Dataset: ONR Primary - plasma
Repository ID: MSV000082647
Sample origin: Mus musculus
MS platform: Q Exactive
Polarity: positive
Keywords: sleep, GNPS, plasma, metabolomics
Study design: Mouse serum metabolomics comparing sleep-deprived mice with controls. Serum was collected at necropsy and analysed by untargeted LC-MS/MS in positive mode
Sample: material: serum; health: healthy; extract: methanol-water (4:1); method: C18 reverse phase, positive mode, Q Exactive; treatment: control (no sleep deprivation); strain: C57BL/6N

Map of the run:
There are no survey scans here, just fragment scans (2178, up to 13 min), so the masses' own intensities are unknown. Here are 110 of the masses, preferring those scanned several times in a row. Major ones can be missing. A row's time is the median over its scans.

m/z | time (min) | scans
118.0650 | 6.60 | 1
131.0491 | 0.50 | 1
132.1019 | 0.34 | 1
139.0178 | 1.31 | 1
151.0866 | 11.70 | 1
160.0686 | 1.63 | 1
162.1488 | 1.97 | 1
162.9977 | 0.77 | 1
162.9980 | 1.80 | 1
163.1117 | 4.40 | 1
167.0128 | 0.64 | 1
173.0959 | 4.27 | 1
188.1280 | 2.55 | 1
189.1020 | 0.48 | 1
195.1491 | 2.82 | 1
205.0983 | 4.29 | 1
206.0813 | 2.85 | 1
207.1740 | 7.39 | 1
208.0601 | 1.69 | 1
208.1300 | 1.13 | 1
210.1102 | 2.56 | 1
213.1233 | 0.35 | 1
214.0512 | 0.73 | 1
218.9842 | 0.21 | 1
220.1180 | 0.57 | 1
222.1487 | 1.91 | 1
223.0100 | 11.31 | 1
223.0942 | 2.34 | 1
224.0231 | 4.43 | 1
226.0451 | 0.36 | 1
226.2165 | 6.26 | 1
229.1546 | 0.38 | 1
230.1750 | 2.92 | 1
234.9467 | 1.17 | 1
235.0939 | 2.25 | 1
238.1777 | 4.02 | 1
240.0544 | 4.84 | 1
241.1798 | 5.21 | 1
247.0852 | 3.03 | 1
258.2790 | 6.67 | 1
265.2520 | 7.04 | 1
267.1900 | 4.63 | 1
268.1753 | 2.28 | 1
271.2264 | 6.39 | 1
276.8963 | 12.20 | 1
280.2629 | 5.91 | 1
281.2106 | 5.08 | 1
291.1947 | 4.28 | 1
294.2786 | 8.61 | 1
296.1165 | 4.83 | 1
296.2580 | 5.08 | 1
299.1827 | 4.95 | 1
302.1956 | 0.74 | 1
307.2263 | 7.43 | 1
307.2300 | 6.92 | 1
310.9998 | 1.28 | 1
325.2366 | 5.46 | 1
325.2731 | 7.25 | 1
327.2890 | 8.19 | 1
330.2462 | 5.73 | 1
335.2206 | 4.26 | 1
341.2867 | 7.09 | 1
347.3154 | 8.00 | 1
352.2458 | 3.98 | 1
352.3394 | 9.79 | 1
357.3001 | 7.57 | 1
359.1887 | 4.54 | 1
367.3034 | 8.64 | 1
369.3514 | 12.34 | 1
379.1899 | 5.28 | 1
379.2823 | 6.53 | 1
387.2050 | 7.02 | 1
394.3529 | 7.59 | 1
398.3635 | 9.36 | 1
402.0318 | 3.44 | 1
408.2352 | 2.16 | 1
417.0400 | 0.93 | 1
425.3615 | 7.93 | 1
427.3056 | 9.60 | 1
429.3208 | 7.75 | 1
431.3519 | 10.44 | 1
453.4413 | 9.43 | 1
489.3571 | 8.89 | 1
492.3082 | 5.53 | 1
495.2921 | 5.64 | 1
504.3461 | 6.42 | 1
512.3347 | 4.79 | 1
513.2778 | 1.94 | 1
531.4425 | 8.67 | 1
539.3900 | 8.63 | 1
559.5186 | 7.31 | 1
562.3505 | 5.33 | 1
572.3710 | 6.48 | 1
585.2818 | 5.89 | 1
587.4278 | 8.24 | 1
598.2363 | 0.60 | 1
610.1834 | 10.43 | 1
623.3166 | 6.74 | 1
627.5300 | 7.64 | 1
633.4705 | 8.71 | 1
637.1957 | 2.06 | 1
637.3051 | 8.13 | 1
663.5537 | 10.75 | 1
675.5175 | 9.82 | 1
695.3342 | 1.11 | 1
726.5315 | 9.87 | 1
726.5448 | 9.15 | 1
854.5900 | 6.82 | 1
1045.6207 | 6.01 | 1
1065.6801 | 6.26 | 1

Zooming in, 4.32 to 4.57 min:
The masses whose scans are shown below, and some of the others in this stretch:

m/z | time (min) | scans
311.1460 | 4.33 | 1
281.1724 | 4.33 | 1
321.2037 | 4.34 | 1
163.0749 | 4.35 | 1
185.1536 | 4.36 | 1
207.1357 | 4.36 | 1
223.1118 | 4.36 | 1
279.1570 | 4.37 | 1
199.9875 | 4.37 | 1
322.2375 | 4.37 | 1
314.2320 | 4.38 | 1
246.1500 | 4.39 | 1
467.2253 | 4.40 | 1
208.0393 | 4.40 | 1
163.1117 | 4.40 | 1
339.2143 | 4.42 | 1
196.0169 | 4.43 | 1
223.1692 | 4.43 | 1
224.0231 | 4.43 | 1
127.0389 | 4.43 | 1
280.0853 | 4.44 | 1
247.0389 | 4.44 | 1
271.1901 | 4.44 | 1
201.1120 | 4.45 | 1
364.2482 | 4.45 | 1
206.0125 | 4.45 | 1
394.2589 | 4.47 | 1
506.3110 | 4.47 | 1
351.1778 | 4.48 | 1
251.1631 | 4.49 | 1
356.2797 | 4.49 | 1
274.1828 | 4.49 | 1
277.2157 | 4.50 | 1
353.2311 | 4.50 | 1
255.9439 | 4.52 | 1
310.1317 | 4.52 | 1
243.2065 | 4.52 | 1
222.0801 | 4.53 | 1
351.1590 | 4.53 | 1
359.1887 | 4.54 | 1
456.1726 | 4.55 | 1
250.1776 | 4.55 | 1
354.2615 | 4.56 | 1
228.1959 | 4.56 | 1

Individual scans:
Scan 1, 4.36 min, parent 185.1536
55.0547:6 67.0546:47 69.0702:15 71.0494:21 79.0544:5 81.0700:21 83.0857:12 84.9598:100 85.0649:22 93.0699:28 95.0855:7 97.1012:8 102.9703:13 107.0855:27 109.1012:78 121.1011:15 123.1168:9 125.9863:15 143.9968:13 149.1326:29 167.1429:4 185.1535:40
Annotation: Ion formula C11H21O2+; adduct and structure open. (p = 1.00).
Structure candidates, most likely first: undecane-2,10-dione, CC(=O)CCCCCCCC(C)=O as [M+H]+: 0.11; 4,6-dihydroxy-9-methyldecan-2-one, CC(=O)CC(O)CC(O)CCC(C)C as [M+H-H2O]+: 0.04; not listed: 0.85
Fragment ions: m/z 185.1535 C11H21O2+ precursor; m/z 167.1429 C11H19O+ (loss of H2O); m/z 149.1326 C11H17+ (loss of 2 H2O); m/z 123.1168 C9H15+ (loss of C2H6O2); m/z 121.1011 C9H13+; m/z 109.1012 C8H13+ (loss of C3H8O2); m/z 107.0855 C8H11+; m/z 97.1012 C7H13+ (loss of C4H8O2); m/z 95.0855 C7H11+ (loss of C4H10O2); m/z 93.0699 C7H9+; m/z 85.0649 C5H9O+; m/z 83.0857 C6H11+; m/z 81.0700 C6H9+; m/z 79.0544 C6H7+; m/z 71.0494 C4H7O+; m/z 69.0702 C5H9+; m/z 67.0546 C5H7+; m/z 55.0547 C4H7+

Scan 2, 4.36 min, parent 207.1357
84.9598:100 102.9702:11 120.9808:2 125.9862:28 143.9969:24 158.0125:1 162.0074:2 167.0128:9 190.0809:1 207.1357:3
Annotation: Ion formula C11H20NaO2+; adduct and structure open. Another ion of the same compound would help confirm this. Some main peaks are unassigned, so the spectrum may be mixed.

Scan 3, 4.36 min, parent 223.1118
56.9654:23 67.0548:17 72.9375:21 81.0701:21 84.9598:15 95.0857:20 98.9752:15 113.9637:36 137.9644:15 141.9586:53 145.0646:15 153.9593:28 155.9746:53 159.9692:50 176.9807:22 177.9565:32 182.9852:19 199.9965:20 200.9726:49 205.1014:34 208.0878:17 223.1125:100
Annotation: Ion formula probably C16H15O+. This spectrum alone may not be enough to confirm it. Some main peaks are unassigned, so the spectrum may be mixed.

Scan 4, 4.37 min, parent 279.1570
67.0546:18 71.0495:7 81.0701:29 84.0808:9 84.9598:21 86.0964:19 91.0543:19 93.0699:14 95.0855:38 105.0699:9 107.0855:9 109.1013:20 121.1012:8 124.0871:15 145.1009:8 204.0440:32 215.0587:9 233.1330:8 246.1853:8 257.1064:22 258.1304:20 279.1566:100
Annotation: By mass alone: 145.1009 C11H13+, 121.1012 C9H13+, 109.1013 C8H13+, 107.0855 C8H11+, 95.0855 C7H11+, 93.0699 C7H9+, 86.0964 C5H12N+, 84.0808 C5H10N+, 81.0701 C6H9+, 71.0495 C4H7O+, 67.0546 C5H7+. Possible markers: 86.0964 (leucine or isoleucine immonium), 84.0808 (lysine or pipecolate immonium).

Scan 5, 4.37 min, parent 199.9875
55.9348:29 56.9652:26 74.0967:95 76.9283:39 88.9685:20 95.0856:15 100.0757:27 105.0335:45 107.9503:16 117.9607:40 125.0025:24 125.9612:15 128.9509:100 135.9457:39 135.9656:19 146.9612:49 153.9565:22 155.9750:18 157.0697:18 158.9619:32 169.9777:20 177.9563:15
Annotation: Likely inorganic or metal-containing ion. (p = 0.80)

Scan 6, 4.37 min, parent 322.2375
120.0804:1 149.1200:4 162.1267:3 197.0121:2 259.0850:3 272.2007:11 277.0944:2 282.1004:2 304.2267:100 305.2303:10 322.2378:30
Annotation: Ion C19H32NO3+, likely [M+H]+ of C19H31NO3; structure open. (p = 0.99).
Fragment ions: m/z 322.2378 C19H32NO3+ precursor; m/z 304.2267 C19H30NO2+ (loss of H2O); m/z 272.2007 C18H26NO+

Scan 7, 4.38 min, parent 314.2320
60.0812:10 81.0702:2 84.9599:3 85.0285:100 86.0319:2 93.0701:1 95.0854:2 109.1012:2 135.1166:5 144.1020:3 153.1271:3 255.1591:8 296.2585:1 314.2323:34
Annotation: CAR 10:1, C17H32NO4, [M]+ (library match). Compound class: acylcarnitine.
Fragment ions: m/z 314.2323 C17H32NO4+ precursor; m/z 255.1591 C14H23O4+ (loss of C3H9N); m/z 153.1271 C10H17O+; m/z 135.1166 C10H15+; m/z 85.0285 C4H5O2+; m/z 60.0812 C3H10N+

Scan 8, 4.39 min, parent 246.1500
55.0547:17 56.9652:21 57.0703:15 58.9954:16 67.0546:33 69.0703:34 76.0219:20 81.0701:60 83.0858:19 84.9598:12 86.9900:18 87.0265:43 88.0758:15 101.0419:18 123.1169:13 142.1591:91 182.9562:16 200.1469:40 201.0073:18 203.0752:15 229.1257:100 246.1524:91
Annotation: By mass alone: 123.1169 C9H15+, 88.0758 C4H10NO+, 83.0858 C6H11+, 81.0701 C6H9+, 69.0703 C5H9+, 67.0546 C5H7+, 57.0703 C4H9+, 55.0547 C4H7+.

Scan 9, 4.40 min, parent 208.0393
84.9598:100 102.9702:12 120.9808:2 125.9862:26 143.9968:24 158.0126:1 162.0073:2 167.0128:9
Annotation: Reads as calcium adduct ion (CaC7H10N3O2+). (p = 0.80)

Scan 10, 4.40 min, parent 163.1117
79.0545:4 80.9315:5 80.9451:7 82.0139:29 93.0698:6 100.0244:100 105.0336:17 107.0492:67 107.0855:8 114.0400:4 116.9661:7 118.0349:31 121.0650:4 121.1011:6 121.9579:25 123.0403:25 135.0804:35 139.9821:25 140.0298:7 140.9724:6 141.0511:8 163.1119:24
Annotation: Ion formula probably C11H15O+. Some main peaks are unassigned, so the spectrum may be mixed.

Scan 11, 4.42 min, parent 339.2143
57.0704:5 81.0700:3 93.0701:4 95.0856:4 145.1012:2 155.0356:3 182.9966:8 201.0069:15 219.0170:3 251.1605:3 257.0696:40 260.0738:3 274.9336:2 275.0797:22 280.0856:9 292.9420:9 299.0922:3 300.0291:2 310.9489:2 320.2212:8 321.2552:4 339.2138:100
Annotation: By mass alone: 145.1012 C11H13+, 95.0856 C7H11+, 93.0701 C7H9+, 81.0700 C6H9+, 57.0704 C4H9+.

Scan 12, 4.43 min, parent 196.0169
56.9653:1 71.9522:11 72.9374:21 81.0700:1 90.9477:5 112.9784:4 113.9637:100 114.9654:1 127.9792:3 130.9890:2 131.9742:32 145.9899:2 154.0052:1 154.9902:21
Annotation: Likely inorganic or metal-containing ion. (p = 0.80)

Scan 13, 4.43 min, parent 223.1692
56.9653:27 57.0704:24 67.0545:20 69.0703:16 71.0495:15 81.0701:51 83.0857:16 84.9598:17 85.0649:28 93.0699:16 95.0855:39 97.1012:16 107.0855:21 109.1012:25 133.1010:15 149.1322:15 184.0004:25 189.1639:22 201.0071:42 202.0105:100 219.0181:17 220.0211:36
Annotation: Ion formula C14H23O2+; adduct and structure open. (p = 0.98).
Structure candidates for C14H22O2 [M+H]+, most likely first: Rishitin, C=C(C)C1CCC2=C(C1)C(C)C(O)C(O)C2: 0.11; C=C(C)C(=O)OC1CC2CCC1(C)C2(C)C: 0.04; C=C(C)C=CC12OC1(C)CC(O)CC2(C)C: 0.03; not listed: 0.82
Fragment ions: m/z 149.1322 C11H17+ (loss of C3H6O2); m/z 133.1010 C10H13+ (loss of C4H10O2); m/z 109.1012 C8H13+; m/z 107.0855 C8H11+; m/z 97.1012 C7H13+; m/z 95.0855 C7H11+; m/z 93.0699 C7H9+; m/z 85.0649 C5H9O+; m/z 83.0857 C6H11+; m/z 81.0701 C6H9+; m/z 71.0495 C4H7O+; m/z 69.0703 C5H9+; m/z 67.0545 C5H7+; m/z 57.0704 C4H9+

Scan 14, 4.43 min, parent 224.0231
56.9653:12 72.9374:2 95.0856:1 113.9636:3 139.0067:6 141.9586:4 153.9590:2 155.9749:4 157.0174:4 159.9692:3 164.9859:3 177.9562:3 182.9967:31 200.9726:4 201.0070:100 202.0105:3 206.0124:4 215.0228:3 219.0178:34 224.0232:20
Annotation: Likely inorganic or metal-containing ion. A better scan would help confirm this. (p = 0.78)

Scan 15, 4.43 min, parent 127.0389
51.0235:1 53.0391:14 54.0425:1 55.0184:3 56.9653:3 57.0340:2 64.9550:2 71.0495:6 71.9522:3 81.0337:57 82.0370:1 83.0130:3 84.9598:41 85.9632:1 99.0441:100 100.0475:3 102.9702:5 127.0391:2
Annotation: Ion formula C6H7O3+; adduct and structure open. (p = 1.00).
Fragment ions: m/z 127.0391 C6H7O3+ precursor; m/z 99.0441 C5H7O2+ (loss of CO); m/z 81.0337 C5H5O+ (loss of CH2O2); m/z 71.0495 C4H7O+ (loss of C2O2); m/z 53.0391 C4H5+ (loss of C2H2O3)

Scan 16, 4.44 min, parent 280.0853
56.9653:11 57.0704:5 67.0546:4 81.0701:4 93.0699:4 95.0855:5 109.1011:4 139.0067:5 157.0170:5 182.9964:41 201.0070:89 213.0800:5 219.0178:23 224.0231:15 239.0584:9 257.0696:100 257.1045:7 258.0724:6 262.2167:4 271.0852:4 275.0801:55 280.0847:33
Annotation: Likely metal adduct ion. (p = 0.61)

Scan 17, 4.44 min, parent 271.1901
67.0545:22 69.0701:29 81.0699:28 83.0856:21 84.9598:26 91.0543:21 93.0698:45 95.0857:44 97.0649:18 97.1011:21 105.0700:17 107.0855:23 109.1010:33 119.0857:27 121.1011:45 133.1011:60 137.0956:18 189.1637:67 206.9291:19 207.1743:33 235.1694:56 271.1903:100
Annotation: Ion C15H27O4+, likely [M+H]+ of C15H26O4; structure open. (p = 0.85). Likely class: Fatty Acyls.
Fragment ions: m/z 271.1903 C15H27O4+ precursor; m/z 235.1694 C15H23O2+ (loss of 2 H2O); m/z 207.1743 C14H23O+ (loss of CH2O2 + H2O); m/z 189.1637 C14H21+; m/z 137.0956 C9H13O+; m/z 133.1011 C10H13+; m/z 121.1011 C9H13+; m/z 119.0857 C9H11+; m/z 109.1010 C8H13+; m/z 107.0855 C8H11+; m/z 105.0700 C8H9+; m/z 97.1011 C7H13+; m/z 97.0649 C6H9O+; m/z 95.0857 C7H11+; m/z 93.0698 C7H9+; m/z 91.0543 C7H7+; m/z 83.0856 C6H11+; m/z 81.0699 C6H9+; m/z 69.0701 C5H9+; m/z 67.0545 C5H7+

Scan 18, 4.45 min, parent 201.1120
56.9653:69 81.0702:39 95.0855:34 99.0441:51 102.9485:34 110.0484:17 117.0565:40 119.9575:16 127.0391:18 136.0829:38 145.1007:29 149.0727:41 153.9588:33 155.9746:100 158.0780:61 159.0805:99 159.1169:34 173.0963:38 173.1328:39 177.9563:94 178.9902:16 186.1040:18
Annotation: Ion formula probably C10H17O4+. Some main peaks are unassigned, so the spectrum may be mixed.

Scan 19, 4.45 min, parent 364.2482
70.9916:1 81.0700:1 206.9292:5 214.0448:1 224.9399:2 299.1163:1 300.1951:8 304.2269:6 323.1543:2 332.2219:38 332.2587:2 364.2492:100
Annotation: Ion C21H34NO4+, likely [M+H]+ of C21H33NO4; structure open. (p = 0.84).
Fragment ions: m/z 364.2492 C21H34NO4+ precursor; m/z 332.2219 C20H30NO3+ (loss of CH4O); m/z 304.2269 C19H30NO2+ (loss of C2H4O2); m/z 300.1951 C19H26NO2+

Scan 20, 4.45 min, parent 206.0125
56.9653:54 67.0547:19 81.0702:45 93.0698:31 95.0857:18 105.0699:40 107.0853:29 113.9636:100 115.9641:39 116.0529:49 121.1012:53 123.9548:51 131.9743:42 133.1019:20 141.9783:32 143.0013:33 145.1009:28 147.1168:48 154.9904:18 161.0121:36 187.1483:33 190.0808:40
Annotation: By mass alone: 67.0547 C5H7+.

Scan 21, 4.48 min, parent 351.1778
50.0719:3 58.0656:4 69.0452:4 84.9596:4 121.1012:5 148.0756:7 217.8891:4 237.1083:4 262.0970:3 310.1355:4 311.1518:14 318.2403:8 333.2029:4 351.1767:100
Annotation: By mass alone: 121.1012 C9H13+, 69.0452 C3H5N2+, 58.0656 C3H8N+.

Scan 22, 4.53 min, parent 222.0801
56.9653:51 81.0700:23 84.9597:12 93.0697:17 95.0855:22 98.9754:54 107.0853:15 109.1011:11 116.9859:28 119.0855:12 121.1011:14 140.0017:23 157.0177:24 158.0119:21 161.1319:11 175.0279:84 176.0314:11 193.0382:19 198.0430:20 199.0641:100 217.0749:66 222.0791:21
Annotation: By mass alone: 119.0855 C9H11+, 107.0853 C8H11+, 95.0855 C7H11+, 93.0697 C7H9+, 81.0700 C6H9+.

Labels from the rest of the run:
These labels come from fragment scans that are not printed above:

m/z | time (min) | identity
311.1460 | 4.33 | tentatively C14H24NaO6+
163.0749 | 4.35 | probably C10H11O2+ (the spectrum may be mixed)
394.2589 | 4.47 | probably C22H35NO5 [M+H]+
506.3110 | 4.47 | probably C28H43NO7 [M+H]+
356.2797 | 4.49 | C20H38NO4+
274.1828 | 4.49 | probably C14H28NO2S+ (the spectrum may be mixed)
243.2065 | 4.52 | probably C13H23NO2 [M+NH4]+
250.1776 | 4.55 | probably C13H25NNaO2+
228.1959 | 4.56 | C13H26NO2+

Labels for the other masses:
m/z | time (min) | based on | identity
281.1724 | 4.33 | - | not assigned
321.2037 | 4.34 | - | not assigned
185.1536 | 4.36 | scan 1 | C11H21O2+
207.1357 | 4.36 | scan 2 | probably C11H20NaO2+ (the spectrum may be mixed)
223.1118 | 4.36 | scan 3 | tentatively C16H15O+ (the spectrum may be mixed)
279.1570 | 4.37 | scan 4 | not assigned
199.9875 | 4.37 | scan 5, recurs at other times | probably an inorganic or metal-containing ion (perhaps background, or a peak's tail)
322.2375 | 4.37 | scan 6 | probably C19H31NO3 [M+H]+
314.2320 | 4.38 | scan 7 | putatively CAR 10:1, C17H32NO4 [M]+
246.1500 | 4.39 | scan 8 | not assigned
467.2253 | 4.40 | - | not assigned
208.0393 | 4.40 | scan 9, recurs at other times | probably a calcium adduct ion (perhaps background, or a peak's tail)
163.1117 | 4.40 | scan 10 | tentatively C11H15O+ (the spectrum may be mixed)
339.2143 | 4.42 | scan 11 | not assigned
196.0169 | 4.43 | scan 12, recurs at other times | probably an inorganic or metal-containing ion (perhaps background, or a peak's tail)
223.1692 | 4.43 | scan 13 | C14H23O2+
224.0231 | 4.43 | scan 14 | probably an inorganic or metal-containing ion
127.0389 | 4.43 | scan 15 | C6H7O3+
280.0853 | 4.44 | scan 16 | probably a metal adduct ion
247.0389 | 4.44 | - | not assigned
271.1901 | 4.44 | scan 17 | probably C15H26O4 [M+H]+
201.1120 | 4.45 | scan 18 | tentatively C10H17O4+ (the spectrum may be mixed)
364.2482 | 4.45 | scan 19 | probably C21H33NO4 [M+H]+
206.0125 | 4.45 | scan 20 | not assigned
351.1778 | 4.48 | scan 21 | not assigned
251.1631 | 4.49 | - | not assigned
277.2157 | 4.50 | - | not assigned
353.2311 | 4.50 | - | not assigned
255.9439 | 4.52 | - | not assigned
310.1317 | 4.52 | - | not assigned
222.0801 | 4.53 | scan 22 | not assigned
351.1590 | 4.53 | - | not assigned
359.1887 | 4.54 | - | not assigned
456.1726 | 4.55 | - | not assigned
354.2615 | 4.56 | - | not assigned